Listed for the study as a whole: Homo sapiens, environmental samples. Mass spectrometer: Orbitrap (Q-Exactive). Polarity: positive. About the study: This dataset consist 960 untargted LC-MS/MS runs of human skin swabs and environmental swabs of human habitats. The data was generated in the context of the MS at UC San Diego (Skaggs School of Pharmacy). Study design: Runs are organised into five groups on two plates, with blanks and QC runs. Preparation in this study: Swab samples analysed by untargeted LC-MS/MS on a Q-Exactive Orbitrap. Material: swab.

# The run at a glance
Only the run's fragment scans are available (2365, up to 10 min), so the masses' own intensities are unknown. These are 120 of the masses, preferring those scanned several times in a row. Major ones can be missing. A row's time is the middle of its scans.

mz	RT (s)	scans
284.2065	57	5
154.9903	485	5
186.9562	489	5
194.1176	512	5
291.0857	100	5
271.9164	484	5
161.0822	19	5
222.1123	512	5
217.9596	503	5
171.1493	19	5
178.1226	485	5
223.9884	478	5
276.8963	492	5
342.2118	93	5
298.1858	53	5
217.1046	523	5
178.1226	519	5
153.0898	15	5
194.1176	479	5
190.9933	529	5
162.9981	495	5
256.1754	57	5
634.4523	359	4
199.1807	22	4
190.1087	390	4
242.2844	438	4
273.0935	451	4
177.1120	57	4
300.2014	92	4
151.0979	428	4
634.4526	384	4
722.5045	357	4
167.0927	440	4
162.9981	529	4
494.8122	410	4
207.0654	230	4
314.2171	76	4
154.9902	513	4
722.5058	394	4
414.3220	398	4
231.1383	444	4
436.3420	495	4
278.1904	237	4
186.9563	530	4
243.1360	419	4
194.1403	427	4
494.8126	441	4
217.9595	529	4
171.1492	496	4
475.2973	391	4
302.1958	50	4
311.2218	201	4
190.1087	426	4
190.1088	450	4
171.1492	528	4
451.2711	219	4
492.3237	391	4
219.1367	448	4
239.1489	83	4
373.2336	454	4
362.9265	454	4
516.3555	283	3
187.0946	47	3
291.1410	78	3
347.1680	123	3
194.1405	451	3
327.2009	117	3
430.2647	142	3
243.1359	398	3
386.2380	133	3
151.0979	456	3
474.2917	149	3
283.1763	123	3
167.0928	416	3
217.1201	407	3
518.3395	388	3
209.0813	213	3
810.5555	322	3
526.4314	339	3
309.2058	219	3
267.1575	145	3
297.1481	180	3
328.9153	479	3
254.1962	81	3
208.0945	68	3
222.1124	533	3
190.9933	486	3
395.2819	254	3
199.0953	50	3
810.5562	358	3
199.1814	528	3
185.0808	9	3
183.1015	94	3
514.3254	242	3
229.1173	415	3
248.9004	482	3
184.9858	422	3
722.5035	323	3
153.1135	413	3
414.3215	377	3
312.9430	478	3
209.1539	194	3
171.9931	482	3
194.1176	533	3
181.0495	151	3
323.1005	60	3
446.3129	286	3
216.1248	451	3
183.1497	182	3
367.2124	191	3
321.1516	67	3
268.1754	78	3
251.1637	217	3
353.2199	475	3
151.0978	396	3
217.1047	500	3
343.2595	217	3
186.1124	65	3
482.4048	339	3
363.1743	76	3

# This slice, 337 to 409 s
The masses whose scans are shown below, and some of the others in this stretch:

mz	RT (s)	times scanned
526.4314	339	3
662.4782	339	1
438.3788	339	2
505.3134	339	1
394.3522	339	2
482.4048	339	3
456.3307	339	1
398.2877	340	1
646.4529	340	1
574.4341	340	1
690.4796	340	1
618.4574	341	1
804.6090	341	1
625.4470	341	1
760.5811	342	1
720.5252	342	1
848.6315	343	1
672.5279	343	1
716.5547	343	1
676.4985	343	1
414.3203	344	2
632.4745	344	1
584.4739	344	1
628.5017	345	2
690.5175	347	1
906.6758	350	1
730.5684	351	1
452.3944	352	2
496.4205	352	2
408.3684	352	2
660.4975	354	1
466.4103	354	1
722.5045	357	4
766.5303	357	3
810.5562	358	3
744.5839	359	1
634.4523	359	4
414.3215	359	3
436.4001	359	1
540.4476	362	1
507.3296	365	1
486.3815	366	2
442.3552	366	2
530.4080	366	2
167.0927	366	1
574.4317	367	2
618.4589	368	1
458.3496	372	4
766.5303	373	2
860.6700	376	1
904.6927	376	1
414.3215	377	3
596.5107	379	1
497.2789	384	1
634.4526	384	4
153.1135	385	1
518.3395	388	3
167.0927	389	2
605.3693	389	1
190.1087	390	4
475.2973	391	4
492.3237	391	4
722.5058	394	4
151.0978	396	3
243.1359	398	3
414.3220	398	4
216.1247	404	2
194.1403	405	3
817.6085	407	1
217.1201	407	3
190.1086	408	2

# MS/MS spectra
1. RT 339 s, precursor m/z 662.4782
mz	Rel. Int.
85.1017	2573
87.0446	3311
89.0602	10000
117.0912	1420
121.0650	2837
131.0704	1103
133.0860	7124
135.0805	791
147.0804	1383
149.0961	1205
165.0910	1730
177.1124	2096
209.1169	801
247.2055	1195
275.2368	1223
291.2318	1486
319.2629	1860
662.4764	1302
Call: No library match. Tentative formulas, best first: C35H69NO8P+, score 0.12. By mass alone: 149.0961 C10H13O+, 135.0805 C9H11O+, 131.0704 C6H11O3+, 121.0650 C8H9O+, 117.0912 C6H13O2+, 89.0602 C4H9O2+, 87.0446 C4H7O2+, 85.1017 C6H13+.

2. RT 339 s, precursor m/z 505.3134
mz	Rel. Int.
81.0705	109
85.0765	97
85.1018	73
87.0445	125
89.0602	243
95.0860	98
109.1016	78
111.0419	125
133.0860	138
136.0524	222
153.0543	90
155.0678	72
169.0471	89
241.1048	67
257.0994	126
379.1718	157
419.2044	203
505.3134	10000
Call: C27H46NaO7+; most likely C27H46O7 as [M+Na]+. No structure assigned. Confidence 0.75.
Peak assignments:
- m/z 505.3134 C27H46NaO7+ (precursor)
- m/z 419.2044 C21H32NaO7+ (loss of C6H14)
- m/z 379.1718 C18H28NaO7+
- m/z 257.0994 C10H18NaO6+
- m/z 241.1048 C10H18NaO5+
- m/z 169.0471 C6H10NaO4+
- m/z 155.0678 C6H12NaO3+
- m/z 153.0543 C8H9O3+
- m/z 136.0524 C8H8O2+•
- m/z 111.0419 C4H8NaO2+
- m/z 109.1016 C8H13+
- m/z 95.0860 C7H11+
- m/z 87.0445 C4H7O2+
- m/z 85.1018 C6H13+
- m/z 81.0705 C6H9+

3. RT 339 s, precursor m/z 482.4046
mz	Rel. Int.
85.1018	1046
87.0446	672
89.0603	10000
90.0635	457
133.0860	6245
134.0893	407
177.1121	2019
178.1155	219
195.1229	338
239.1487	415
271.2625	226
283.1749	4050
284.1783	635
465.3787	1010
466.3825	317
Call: C25H56NO7+; most likely C25H52O7 as [M+NH4]+. No structure assigned. Confidence 0.86. Class: Organooxygen compounds.
Peak assignments:
- m/z 465.3787 C25H53O7+ (loss of NH3)
- m/z 283.1749 C12H27O7+
- m/z 239.1487 C10H23O6+
- m/z 87.0446 C4H7O2+
- m/z 85.1018 C6H13+
Possible structures for C25H52O7 [M+NH4]+ (probability):
- CCCCCCCCCCCCCOCCOCCOCCOCCOCCOCCO 27%
- CCCCCCCCCCCC(C)OCCOCCOCCOCCOCCOCCO (in silico) 8%
- not listed 65%

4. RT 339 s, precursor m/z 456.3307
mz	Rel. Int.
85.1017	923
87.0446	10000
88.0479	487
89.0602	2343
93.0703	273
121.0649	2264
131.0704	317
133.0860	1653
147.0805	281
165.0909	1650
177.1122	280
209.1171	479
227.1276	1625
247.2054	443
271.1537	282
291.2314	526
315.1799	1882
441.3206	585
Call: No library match. Tentative formulas, best first: C25H46NO6+, score 0.54. Assuming C25H46NO6+: assigned ions: 315.1799 C16H27O6+, 291.2314 C19H31O2+, 247.2054 C17H27O+, 227.1276 C12H19O4+, 209.1171 C12H17O3+, 165.0909 C10H13O2+, 121.0649 C8H9O+, 87.0446 C4H7O2+, 85.1017 C6H13+.

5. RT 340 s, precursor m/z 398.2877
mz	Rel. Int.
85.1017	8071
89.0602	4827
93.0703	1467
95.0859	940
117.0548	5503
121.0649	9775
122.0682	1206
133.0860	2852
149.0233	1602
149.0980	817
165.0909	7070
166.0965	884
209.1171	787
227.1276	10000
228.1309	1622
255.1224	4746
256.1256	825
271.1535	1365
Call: C22H40NO5+; most likely C22H36O5 as [M+NH4]+. No structure assigned. Confidence 0.97.
Peak assignments:
- m/z 271.1535 C14H23O5+
- m/z 255.1224 C13H19O5+
- m/z 227.1276 C12H19O4+
- m/z 209.1171 C12H17O3+
- m/z 165.0909 C10H13O2+
- m/z 149.0233 C8H5O3+
- m/z 121.0649 C8H9O+
- m/z 117.0548 C5H9O3+
- m/z 95.0859 C7H11+
- m/z 93.0703 C7H9+
- m/z 85.1017 C6H13+

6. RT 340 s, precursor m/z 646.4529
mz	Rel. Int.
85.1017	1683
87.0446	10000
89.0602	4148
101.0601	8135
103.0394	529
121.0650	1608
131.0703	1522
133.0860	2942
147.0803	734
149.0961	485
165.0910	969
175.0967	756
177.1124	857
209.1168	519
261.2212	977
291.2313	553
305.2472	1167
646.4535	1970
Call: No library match. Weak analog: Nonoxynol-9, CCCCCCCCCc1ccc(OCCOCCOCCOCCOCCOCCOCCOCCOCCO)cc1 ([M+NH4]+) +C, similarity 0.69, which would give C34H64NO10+. Tentative formulas, best first: C34H64NO10+, score 0.66. The first would be C34H60O10 as [M+NH4]+. Assuming C34H64NO10+: assigned product ions: 305.2472 C20H33O2+, 291.2313 C19H31O2+, 261.2212 C18H29O+, 209.1168 C12H17O3+, 175.0967 C8H15O4+, 165.0910 C10H13O2+, 149.0961 C10H13O+, 147.0803 C10H11O+, 131.0703 C6H11O3+, 121.0650 C8H9O+, 103.0394 C4H7O3+, 101.0601 C5H9O2+, 87.0446 C4H7O2+, 85.1017 C6H13+.

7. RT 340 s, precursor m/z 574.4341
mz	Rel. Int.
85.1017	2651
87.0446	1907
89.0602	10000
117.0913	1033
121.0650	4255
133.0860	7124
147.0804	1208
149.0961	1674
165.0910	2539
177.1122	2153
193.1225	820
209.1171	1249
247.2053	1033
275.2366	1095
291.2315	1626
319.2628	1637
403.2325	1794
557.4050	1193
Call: C31H60NO8+; most likely C31H56O8 as [M+NH4]+. No structure assigned. Confidence 0.94.
Peak assignments:
- m/z 557.4050 C31H57O8+ (loss of NH3)
- m/z 403.2325 C20H35O8+
- m/z 291.2315 C19H31O2+
- m/z 275.2366 C19H31O+
- m/z 247.2053 C17H27O+
- m/z 209.1171 C12H17O3+
- m/z 193.1225 C12H17O2+
- m/z 165.0910 C10H13O2+
- m/z 149.0961 C10H13O+
- m/z 147.0804 C10H11O+
- m/z 121.0650 C8H9O+
- m/z 117.0913 C6H13O2+
- m/z 87.0446 C4H7O2+
- m/z 85.1017 C6H13+
Possible structures for C31H56O8 [M+NH4]+ (probability):
- CCCCCCCCCCCc1ccc(OCCOCCOCCOCCOCCOCCOCCO)cc1 (in silico) 15%
- not listed 85%

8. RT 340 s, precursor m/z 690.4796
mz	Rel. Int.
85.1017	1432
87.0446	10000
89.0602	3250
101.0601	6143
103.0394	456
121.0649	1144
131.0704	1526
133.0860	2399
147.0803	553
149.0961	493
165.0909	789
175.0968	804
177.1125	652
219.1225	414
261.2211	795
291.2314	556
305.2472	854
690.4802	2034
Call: C36H68NO11+; most likely C36H64O11 as [M+NH4]+. No structure assigned. Confidence 0.80.
Peak assignments:
- m/z 690.4802 C36H68NO11+ (precursor)
- m/z 305.2472 C20H33O2+
- m/z 291.2314 C19H31O2+
- m/z 261.2211 C18H29O+
- m/z 219.1225 C10H19O5+
- m/z 177.1125 C8H17O4+
- m/z 175.0968 C8H15O4+
- m/z 165.0909 C10H13O2+
- m/z 149.0961 C10H13O+
- m/z 147.0803 C10H11O+
- m/z 131.0704 C6H11O3+
- m/z 121.0649 C8H9O+
- m/z 103.0394 C4H7O3+
- m/z 101.0601 C5H9O2+
- m/z 89.0602 C4H9O2+
- m/z 87.0446 C4H7O2+
- m/z 85.1017 C6H13+
Possible structures for C36H64O11 [M+NH4]+ (probability):
- CCCCCCCCCc1ccc(OCCOCCOCCOCCOCCOCCOCCOCCOCCC(=O)OCC)cc1 10%
- not listed 90%

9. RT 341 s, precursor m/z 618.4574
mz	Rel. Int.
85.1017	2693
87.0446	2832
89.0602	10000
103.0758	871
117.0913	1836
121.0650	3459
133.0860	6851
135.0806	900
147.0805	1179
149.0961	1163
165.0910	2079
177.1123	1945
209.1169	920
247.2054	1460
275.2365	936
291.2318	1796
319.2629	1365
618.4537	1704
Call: Level 3: related to the [M+NH4]+ ion of Nonoxynol-9, CCCCCCCCCc1ccc(OCCOCCOCCOCCOCCOCCOCCOCCOCCO)cc1, with -O (-15.9949 Da). (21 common, 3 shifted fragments) Likely C33H60O9, observed as [M+NH4]+. The formula is firmer than the structure.
Peak assignments:
- m/z 618.4537 C33H64NO9+ (precursor)
- m/z 319.2629 C21H35O2+
- m/z 291.2318 C19H31O2+
- m/z 275.2365 C19H31O+
- m/z 247.2054 C17H27O+
- m/z 209.1169 C12H17O3+
- m/z 165.0910 C10H13O2+
- m/z 149.0961 C10H13O+
- m/z 147.0805 C10H11O+
- m/z 135.0806 C9H11O+
- m/z 121.0650 C8H9O+
- m/z 117.0913 C6H13O2+
- m/z 87.0446 C4H7O2+
- m/z 85.1017 C6H13+

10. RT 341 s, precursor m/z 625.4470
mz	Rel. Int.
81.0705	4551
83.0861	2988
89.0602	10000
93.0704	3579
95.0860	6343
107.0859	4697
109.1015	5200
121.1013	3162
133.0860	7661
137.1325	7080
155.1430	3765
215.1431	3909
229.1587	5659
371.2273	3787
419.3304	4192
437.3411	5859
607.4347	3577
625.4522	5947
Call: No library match. No confident formula. By mass alone: 155.1430 C10H19O+, 137.1325 C10H17+, 121.1013 C9H13+, 109.1015 C8H13+, 107.0859 C8H11+, 95.0860 C7H11+, 93.0704 C7H9+, 89.0602 C4H9O2+, 83.0861 C6H11+, 81.0705 C6H9+.

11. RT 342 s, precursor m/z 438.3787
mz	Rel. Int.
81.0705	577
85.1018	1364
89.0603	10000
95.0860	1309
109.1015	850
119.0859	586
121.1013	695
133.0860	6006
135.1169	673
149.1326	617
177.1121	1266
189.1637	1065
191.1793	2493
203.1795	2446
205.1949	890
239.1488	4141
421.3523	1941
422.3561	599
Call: C23H52NO6+; most likely C23H48O6 as [M+NH4]+. No structure assigned. Confidence 0.81. Class: Organooxygen compounds.
Peak assignments:
- m/z 421.3523 C23H49O6+ (loss of NH3)
- m/z 239.1488 C10H23O6+
- m/z 205.1949 C15H25+
- m/z 203.1795 C15H23+
- m/z 191.1793 C14H23+
- m/z 189.1637 C14H21+
- m/z 149.1326 C11H17+
- m/z 135.1169 C10H15+
- m/z 121.1013 C9H13+
- m/z 119.0859 C9H11+
- m/z 109.1015 C8H13+
- m/z 95.0860 C7H11+
- m/z 85.1018 C6H13+
- m/z 81.0705 C6H9+
Possible structures for C23H48O6 [M+NH4]+ (probability):
- 2-[2-[2-[2-(2-tridecoxyethoxy)ethoxy]ethoxy]ethoxy]ethanol, CCCCCCCCCCCCCOCCOCCOCCOCCOCCO 36%
- CCCCCCCCC(CCCC)OCCOCCOCCOCCOCCO 5%
- not listed 59%

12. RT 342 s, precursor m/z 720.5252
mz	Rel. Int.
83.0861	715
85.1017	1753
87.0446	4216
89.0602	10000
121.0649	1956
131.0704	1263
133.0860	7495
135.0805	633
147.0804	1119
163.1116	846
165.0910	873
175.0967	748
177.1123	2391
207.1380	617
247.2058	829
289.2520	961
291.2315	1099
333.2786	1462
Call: Ion formula probably C38H74NO11+. Confidence 0.55.
Peak assignments:
- m/z 333.2786 C22H37O2+
- m/z 291.2315 C19H31O2+
- m/z 289.2520 C20H33O+
- m/z 247.2058 C17H27O+
- m/z 207.1380 C13H19O2+
- m/z 175.0967 C8H15O4+
- m/z 165.0910 C10H13O2+
- m/z 163.1116 C11H15O+
- m/z 147.0804 C10H11O+
- m/z 135.0805 C9H11O+
- m/z 131.0704 C6H11O3+
- m/z 121.0649 C8H9O+
- m/z 87.0446 C4H7O2+
- m/z 85.1017 C6H13+
- m/z 83.0861 C6H11+
Possible structures for C38H70O11 [M+NH4]+ (probability):
- CCCCCCCCCCCCc1ccc(OCCOCCOCCOCCOCCOCCOCCOCCOCCOCCO)cc1 (in silico) 22%
- not listed 78%

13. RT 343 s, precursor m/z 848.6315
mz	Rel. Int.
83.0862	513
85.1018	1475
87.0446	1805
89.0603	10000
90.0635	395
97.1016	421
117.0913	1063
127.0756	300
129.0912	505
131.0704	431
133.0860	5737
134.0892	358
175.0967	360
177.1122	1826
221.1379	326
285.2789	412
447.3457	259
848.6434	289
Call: C42H90NO15+; most likely C42H86O15 as [M+NH4]+. No structure assigned. Confidence 0.77. Class: Organooxygen compounds.
Peak assignments:
- m/z 285.2789 C18H37O2+
- m/z 177.1122 C8H17O4+
- m/z 131.0704 C6H11O3+
- m/z 129.0912 C7H13O2+
- m/z 117.0913 C6H13O2+
- m/z 97.1016 C7H13+
- m/z 89.0603 C4H9O2+
- m/z 87.0446 C4H7O2+
- m/z 85.1018 C6H13+
- m/z 83.0862 C6H11+
Possible structures for C42H86O15 [M+NH4]+ (probability):
- CCCCCCCCCCCCCCOCCOCCOCCOCCOCCOCCOCCOCCOCCOCCOCCOCCOCCOCCO 47%
- not listed 53%

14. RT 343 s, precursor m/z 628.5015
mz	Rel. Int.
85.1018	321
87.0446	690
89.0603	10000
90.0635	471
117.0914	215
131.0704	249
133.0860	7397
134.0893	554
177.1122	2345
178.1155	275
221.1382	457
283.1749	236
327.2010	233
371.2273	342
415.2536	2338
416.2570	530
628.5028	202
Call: Tentatively CCCCCCCCCCCCCCOCCOCCOCCOCCOCCOCCOCCOCCOCCO or a related isomer (C32H66O10, [M+NH4]+). Confidence 0.65. Class: Organooxygen compounds.
Peak assignments:
- m/z 628.5028 C32H70NO10+ (precursor)
- m/z 415.2536 C18H39O10+
- m/z 221.1382 C10H21O5+
- m/z 177.1122 C8H17O4+
- m/z 89.0603 C4H9O2+
- m/z 87.0446 C4H7O2+

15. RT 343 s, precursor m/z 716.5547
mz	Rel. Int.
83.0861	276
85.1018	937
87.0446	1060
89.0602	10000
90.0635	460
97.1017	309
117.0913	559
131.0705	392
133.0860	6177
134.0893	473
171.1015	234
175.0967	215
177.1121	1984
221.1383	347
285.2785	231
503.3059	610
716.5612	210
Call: Tentatively CCCCCCCCCCCCCCOCCOCCOCCOCCOCCOCCOCCOCCOCCOCCOCCO or a related isomer (C36H74O12, [M+NH4]+). Confidence 0.69. Class: Organooxygen compounds.
Peak assignments:
- m/z 716.5612 C36H78NO12+ (precursor)
- m/z 503.3059 C22H47O12+
- m/z 177.1121 C8H17O4+
- m/z 117.0913 C6H13O2+
- m/z 89.0602 C4H9O2+
- m/z 87.0446 C4H7O2+
- m/z 85.1018 C6H13+

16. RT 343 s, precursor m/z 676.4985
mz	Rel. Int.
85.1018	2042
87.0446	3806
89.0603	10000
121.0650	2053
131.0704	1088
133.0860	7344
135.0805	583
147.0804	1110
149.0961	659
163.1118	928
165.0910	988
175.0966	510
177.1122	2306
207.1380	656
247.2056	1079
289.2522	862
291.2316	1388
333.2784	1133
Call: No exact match. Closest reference: Nonoxynol-9, CCCCCCCCCc1ccc(OCCOCCOCCOCCOCCOCCOCCOCCOCCO)cc1 ([M+NH4]+ 634.4525), shifted by +42.0470 (+C3H6). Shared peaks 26, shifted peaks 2. Formula C36H66O10, [M+NH4]+. The link is tentative.
Peak assignments:
- m/z 333.2784 C22H37O2+
- m/z 291.2316 C19H31O2+
- m/z 289.2522 C20H33O+
- m/z 247.2056 C17H27O+
- m/z 207.1380 C13H19O2+
- m/z 175.0966 C8H15O4+
- m/z 165.0910 C10H13O2+
- m/z 163.1118 C11H15O+
- m/z 149.0961 C10H13O+
- m/z 147.0804 C10H11O+
- m/z 135.0805 C9H11O+
- m/z 131.0704 C6H11O3+
- m/z 121.0650 C8H9O+
- m/z 87.0446 C4H7O2+
- m/z 85.1018 C6H13+

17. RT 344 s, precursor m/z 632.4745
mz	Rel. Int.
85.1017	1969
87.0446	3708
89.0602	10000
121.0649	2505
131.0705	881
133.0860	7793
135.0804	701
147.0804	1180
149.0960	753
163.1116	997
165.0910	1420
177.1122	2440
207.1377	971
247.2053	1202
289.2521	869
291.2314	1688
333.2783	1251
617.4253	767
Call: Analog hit: Nonoxynol-9 | CCCCCCCCCc1ccc(OCCOCCOCCOCCOCCOCCOCCOCCOCCO)cc1 | [M+NH4]+ | delta -1.9793 | +CH2 -O. 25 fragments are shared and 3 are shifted. Likely C34H62O9, observed as [M+NH4]+. The formula is firmer than the structure.
Peak assignments:
- m/z 333.2783 C22H37O2+
- m/z 291.2314 C19H31O2+
- m/z 289.2521 C20H33O+
- m/z 247.2053 C17H27O+
- m/z 207.1377 C13H19O2+
- m/z 165.0910 C10H13O2+
- m/z 163.1116 C11H15O+
- m/z 149.0960 C10H13O+
- m/z 147.0804 C10H11O+
- m/z 135.0804 C9H11O+
- m/z 131.0705 C6H11O3+
- m/z 121.0649 C8H9O+
- m/z 87.0446 C4H7O2+
- m/z 85.1017 C6H13+

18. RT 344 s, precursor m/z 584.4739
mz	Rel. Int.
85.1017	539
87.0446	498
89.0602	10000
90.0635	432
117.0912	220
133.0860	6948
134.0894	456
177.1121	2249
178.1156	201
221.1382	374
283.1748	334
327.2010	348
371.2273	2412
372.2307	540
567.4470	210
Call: Tentatively CCCCCCCCCCCCCCOCCOCCOCCOCCOCCOCCOCCOCCO or a related isomer (C30H62O9, [M+NH4]+). Confidence 0.59. Class: Organooxygen compounds.
Peak assignments:
- m/z 371.2273 C16H35O9+
- m/z 177.1121 C8H17O4+
- m/z 89.0602 C4H9O2+
- m/z 87.0446 C4H7O2+
- m/z 85.1017 C6H13+

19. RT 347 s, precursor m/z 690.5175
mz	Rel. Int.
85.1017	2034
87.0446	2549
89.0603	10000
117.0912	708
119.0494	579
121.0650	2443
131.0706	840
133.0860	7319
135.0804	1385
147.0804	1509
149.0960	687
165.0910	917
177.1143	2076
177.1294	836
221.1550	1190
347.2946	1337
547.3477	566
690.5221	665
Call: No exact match. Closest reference: Nonoxynol-9, CCCCCCCCCc1ccc(OCCOCCOCCOCCOCCOCCOCCOCCOCCO)cc1 ([M+NH4]+ 634.4525), shifted by +56.0626 (+C4H8). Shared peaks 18, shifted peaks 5. So [M+NH4]+ of C37H68O10. Treat the relationship as a lead only.
Peak assignments:
- m/z 690.5221 C37H72NO10+ (precursor)
- m/z 547.3477 C28H51O10+
- m/z 347.2946 C23H39O2+
- m/z 165.0910 C10H13O2+
- m/z 149.0960 C10H13O+
- m/z 147.0804 C10H11O+
- m/z 135.0804 C9H11O+
- m/z 131.0706 C6H11O3+
- m/z 121.0650 C8H9O+
- m/z 119.0494 C8H7O+
- m/z 87.0446 C4H7O2+
- m/z 85.1017 C6H13+

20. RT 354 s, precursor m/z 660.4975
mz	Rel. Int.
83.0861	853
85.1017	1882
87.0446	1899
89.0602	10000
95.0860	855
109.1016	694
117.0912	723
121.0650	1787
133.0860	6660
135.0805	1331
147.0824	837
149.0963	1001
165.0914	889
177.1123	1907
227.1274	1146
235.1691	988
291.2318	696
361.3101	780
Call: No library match. No confident formula. By mass alone: 149.0963 C10H13O+, 135.0805 C9H11O+, 121.0650 C8H9O+, 117.0912 C6H13O2+, 109.1016 C8H13+, 95.0860 C7H11+, 89.0602 C4H9O2+, 87.0446 C4H7O2+, 85.1017 C6H13+, 83.0861 C6H11+.

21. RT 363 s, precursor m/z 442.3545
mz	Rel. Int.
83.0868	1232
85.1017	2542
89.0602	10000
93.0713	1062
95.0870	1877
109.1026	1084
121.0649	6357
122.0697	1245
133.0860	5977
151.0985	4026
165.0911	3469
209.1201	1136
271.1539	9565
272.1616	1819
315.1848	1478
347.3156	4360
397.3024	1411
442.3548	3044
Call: Ion formula C25H48NO5+; adduct and structure open. Confidence 0.99.
Peak assignments:
- m/z 442.3548 C25H48NO5+ (precursor)
- m/z 347.3156 C20H43O4+ (loss of C5H5NO)
- m/z 271.1539 C14H23O5+
- m/z 165.0911 C10H13O2+
- m/z 151.0985 C9H13NO+•
- m/z 121.0649 C8H9O+
- m/z 85.1017 C6H13+

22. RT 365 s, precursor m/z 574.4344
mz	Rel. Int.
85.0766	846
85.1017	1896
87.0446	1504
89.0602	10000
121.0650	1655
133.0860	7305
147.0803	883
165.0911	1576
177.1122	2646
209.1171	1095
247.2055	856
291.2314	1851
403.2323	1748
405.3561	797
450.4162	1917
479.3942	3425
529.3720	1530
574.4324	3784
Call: Tentatively CCCCCCCCCc1ccc(OCCOCCOCCOCCOCCOCCOCCOCC)cc1 or a related isomer (C31H56O8, [M+NH4]+). Confidence 0.50.
Peak assignments:
- m/z 574.4324 C31H60NO8+ (precursor)
- m/z 529.3720 C29H53O8+ (loss of C2H7N)
- m/z 479.3942 C26H55O7+ (loss of C5H5NO)
- m/z 403.2323 C20H35O8+
- m/z 291.2314 C19H31O2+
- m/z 247.2055 C17H27O+
- m/z 209.1171 C12H17O3+
- m/z 165.0911 C10H13O2+
- m/z 147.0803 C10H11O+
- m/z 121.0650 C8H9O+
- m/z 87.0446 C4H7O2+
- m/z 85.1017 C6H13+

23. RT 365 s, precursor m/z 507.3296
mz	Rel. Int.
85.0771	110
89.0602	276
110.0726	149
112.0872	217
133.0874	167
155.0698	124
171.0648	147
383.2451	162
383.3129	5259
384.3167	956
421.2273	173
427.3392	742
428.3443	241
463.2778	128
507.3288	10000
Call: Tentatively CCCCCCCCCc1ccc(OCCOCCOCCOCCOCCOCCO)cc1 or a related isomer (C27H48O7, [M+Na]+). Confidence 0.50. Class: Benzene and substituted derivatives. Another ion of the same compound would help confirm this.
Peak assignments:
- m/z 507.3288 C27H48NaO7+ (precursor)
- m/z 383.3129 C21H44NaO4+

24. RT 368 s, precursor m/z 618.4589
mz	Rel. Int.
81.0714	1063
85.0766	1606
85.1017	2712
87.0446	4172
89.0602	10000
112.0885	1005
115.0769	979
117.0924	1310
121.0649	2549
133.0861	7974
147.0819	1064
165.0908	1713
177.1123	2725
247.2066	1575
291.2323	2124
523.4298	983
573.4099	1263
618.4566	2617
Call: Ion formula C33H64NO9+; adduct and structure open. Confidence 0.98.
Peak assignments:
- m/z 618.4566 C33H64NO9+ (precursor)
- m/z 291.2323 C19H31O2+
- m/z 247.2066 C17H27O+
- m/z 165.0908 C10H13O2+
- m/z 121.0649 C8H9O+
- m/z 87.0446 C4H7O2+
- m/z 85.1017 C6H13+

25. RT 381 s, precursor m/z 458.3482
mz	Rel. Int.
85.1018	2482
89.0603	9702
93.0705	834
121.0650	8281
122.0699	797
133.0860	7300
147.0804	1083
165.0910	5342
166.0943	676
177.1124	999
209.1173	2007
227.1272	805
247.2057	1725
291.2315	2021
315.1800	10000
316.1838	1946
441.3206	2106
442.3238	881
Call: C25H48NO6+; most likely C25H44O6 as [M+NH4]+. No structure assigned. Confidence 0.99.
Peak assignments:
- m/z 441.3206 C25H45O6+ (loss of NH3)
- m/z 315.1800 C16H27O6+
- m/z 247.2057 C17H27O+
- m/z 227.1272 C12H19O4+
- m/z 209.1173 C12H17O3+
- m/z 165.0910 C10H13O2+
- m/z 147.0804 C10H11O+
- m/z 121.0650 C8H9O+
- m/z 93.0705 C7H9+
- m/z 85.1018 C6H13+
Possible structures for C25H44O6 [M+NH4]+ (probability):
- CCCCCCC(C)(C)c1ccc(OCCOCCOCCOCCOCCO)cc1 28%
- CCCCCCCCCc1ccc(OCCOCCOCCOCCOCCO)cc1 14%
- not listed 58%

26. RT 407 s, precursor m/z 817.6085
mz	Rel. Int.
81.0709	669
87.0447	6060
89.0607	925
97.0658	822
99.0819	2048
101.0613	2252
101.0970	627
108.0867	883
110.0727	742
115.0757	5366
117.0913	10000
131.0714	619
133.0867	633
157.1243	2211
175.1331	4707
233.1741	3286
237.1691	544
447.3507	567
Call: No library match. No confident formula. By mass alone: 117.0913 C6H13O2+, 115.0757 C6H11O2+, 87.0447 C4H7O2+.

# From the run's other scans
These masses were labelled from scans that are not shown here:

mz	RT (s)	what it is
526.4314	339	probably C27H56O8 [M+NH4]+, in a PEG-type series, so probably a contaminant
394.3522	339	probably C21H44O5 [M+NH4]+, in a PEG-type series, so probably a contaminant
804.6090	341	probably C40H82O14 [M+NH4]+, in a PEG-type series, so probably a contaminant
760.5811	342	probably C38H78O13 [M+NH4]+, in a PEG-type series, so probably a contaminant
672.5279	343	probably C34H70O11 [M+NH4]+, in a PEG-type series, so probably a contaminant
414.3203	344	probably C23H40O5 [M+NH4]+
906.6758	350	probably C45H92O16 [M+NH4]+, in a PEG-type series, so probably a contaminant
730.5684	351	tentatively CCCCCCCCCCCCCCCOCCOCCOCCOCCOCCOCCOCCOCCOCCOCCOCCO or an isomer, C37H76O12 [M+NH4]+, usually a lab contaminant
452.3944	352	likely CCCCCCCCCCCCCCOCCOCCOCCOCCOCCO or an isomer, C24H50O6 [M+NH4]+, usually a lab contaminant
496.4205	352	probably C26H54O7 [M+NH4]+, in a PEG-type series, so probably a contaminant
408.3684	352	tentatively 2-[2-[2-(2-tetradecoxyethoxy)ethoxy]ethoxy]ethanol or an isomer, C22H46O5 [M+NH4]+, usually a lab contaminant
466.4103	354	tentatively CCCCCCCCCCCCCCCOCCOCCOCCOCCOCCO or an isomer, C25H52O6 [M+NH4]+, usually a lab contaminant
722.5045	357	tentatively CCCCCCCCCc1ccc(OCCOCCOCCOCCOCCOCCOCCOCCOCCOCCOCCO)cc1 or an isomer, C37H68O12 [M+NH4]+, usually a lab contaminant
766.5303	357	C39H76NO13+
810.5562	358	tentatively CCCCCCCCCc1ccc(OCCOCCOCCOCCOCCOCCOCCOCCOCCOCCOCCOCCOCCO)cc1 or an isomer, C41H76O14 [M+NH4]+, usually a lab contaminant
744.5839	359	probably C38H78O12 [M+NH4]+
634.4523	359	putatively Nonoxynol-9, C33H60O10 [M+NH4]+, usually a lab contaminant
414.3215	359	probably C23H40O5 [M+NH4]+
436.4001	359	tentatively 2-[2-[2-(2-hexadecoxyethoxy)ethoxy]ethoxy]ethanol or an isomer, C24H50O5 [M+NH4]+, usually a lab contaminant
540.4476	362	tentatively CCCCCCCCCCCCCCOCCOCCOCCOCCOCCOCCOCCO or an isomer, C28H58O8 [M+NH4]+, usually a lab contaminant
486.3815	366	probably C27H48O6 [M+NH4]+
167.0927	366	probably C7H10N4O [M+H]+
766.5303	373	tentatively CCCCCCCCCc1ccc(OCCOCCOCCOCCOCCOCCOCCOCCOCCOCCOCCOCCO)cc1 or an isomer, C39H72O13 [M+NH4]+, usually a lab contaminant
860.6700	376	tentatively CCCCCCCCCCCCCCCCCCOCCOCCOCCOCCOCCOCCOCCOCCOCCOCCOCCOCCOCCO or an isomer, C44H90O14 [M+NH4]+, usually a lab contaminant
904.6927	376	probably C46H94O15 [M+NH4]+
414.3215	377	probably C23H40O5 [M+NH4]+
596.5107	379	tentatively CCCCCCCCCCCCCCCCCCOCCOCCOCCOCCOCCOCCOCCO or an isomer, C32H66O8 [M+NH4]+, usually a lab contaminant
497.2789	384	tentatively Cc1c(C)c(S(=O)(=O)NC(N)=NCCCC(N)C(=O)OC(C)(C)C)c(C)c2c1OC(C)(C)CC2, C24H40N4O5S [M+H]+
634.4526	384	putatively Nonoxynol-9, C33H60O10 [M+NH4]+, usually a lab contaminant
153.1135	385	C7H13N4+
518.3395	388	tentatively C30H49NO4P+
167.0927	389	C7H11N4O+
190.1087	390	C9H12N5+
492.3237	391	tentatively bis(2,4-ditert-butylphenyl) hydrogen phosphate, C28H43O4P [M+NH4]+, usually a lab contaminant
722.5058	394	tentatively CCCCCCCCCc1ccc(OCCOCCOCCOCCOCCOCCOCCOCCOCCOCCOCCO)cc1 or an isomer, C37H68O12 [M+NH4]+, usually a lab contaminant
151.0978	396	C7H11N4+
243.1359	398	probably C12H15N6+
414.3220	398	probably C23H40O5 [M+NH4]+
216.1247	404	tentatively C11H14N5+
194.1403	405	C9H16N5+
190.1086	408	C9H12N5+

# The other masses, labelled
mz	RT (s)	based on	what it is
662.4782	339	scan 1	unknown
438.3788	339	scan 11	probably C23H48O6 [M+NH4]+, in a PEG-type series, so probably a contaminant
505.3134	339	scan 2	probably C27H46O7 [M+Na]+
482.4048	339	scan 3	probably C25H52O7 [M+NH4]+, in a PEG-type series, so probably a contaminant
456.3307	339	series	likely an ethoxylated polymer, in a series with steps of C2H4O
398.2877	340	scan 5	probably C22H36O5 [M+NH4]+
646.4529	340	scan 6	unknown
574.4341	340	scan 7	probably C31H56O8 [M+NH4]+
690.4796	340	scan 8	probably C36H64O11 [M+NH4]+
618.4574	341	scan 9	probably C33H60O9 [M+NH4]+
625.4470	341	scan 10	unknown
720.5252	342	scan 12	tentatively C38H74NO11+
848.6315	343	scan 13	probably C42H86O15 [M+NH4]+
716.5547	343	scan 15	tentatively CCCCCCCCCCCCCCOCCOCCOCCOCCOCCOCCOCCOCCOCCOCCOCCO or an isomer, C36H74O12 [M+NH4]+, usually a lab contaminant
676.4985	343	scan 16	probably C36H66O10 [M+NH4]+
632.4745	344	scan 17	probably C34H62O9 [M+NH4]+
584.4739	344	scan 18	tentatively CCCCCCCCCCCCCCOCCOCCOCCOCCOCCOCCOCCOCCO or an isomer, C30H62O9 [M+NH4]+, usually a lab contaminant
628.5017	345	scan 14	tentatively CCCCCCCCCCCCCCOCCOCCOCCOCCOCCOCCOCCOCCOCCO or an isomer, C32H66O10 [M+NH4]+, usually a lab contaminant
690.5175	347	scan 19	probably C37H68O10 [M+NH4]+
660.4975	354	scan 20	unknown
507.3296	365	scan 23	tentatively CCCCCCCCCc1ccc(OCCOCCOCCOCCOCCOCCO)cc1 or an isomer, C27H48O7 [M+Na]+, usually a lab contaminant
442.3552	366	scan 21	C25H48NO5+
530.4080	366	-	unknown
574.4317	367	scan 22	tentatively CCCCCCCCCc1ccc(OCCOCCOCCOCCOCCOCCOCCOCC)cc1 or an isomer, C31H56O8 [M+NH4]+, usually a lab contaminant
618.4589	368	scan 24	C33H64NO9+
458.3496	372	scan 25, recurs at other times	probably C25H44O6 [M+NH4]+ (perhaps background, or a peak's tail)
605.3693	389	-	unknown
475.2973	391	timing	probably [M+H]+ of the molecule that gives 492.3237 (C28H43O4P), usually a lab contaminant
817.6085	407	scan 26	unknown
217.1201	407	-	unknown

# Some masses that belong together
- At 391 s, 2 masses probably come from one molecule, tentatively bis(2,4-ditert-butylphenyl) hydrogen phosphate (C28H43O4P), usually a lab contaminant: 492.3237 [M+NH4]+ and 475.2973 [M+H]+.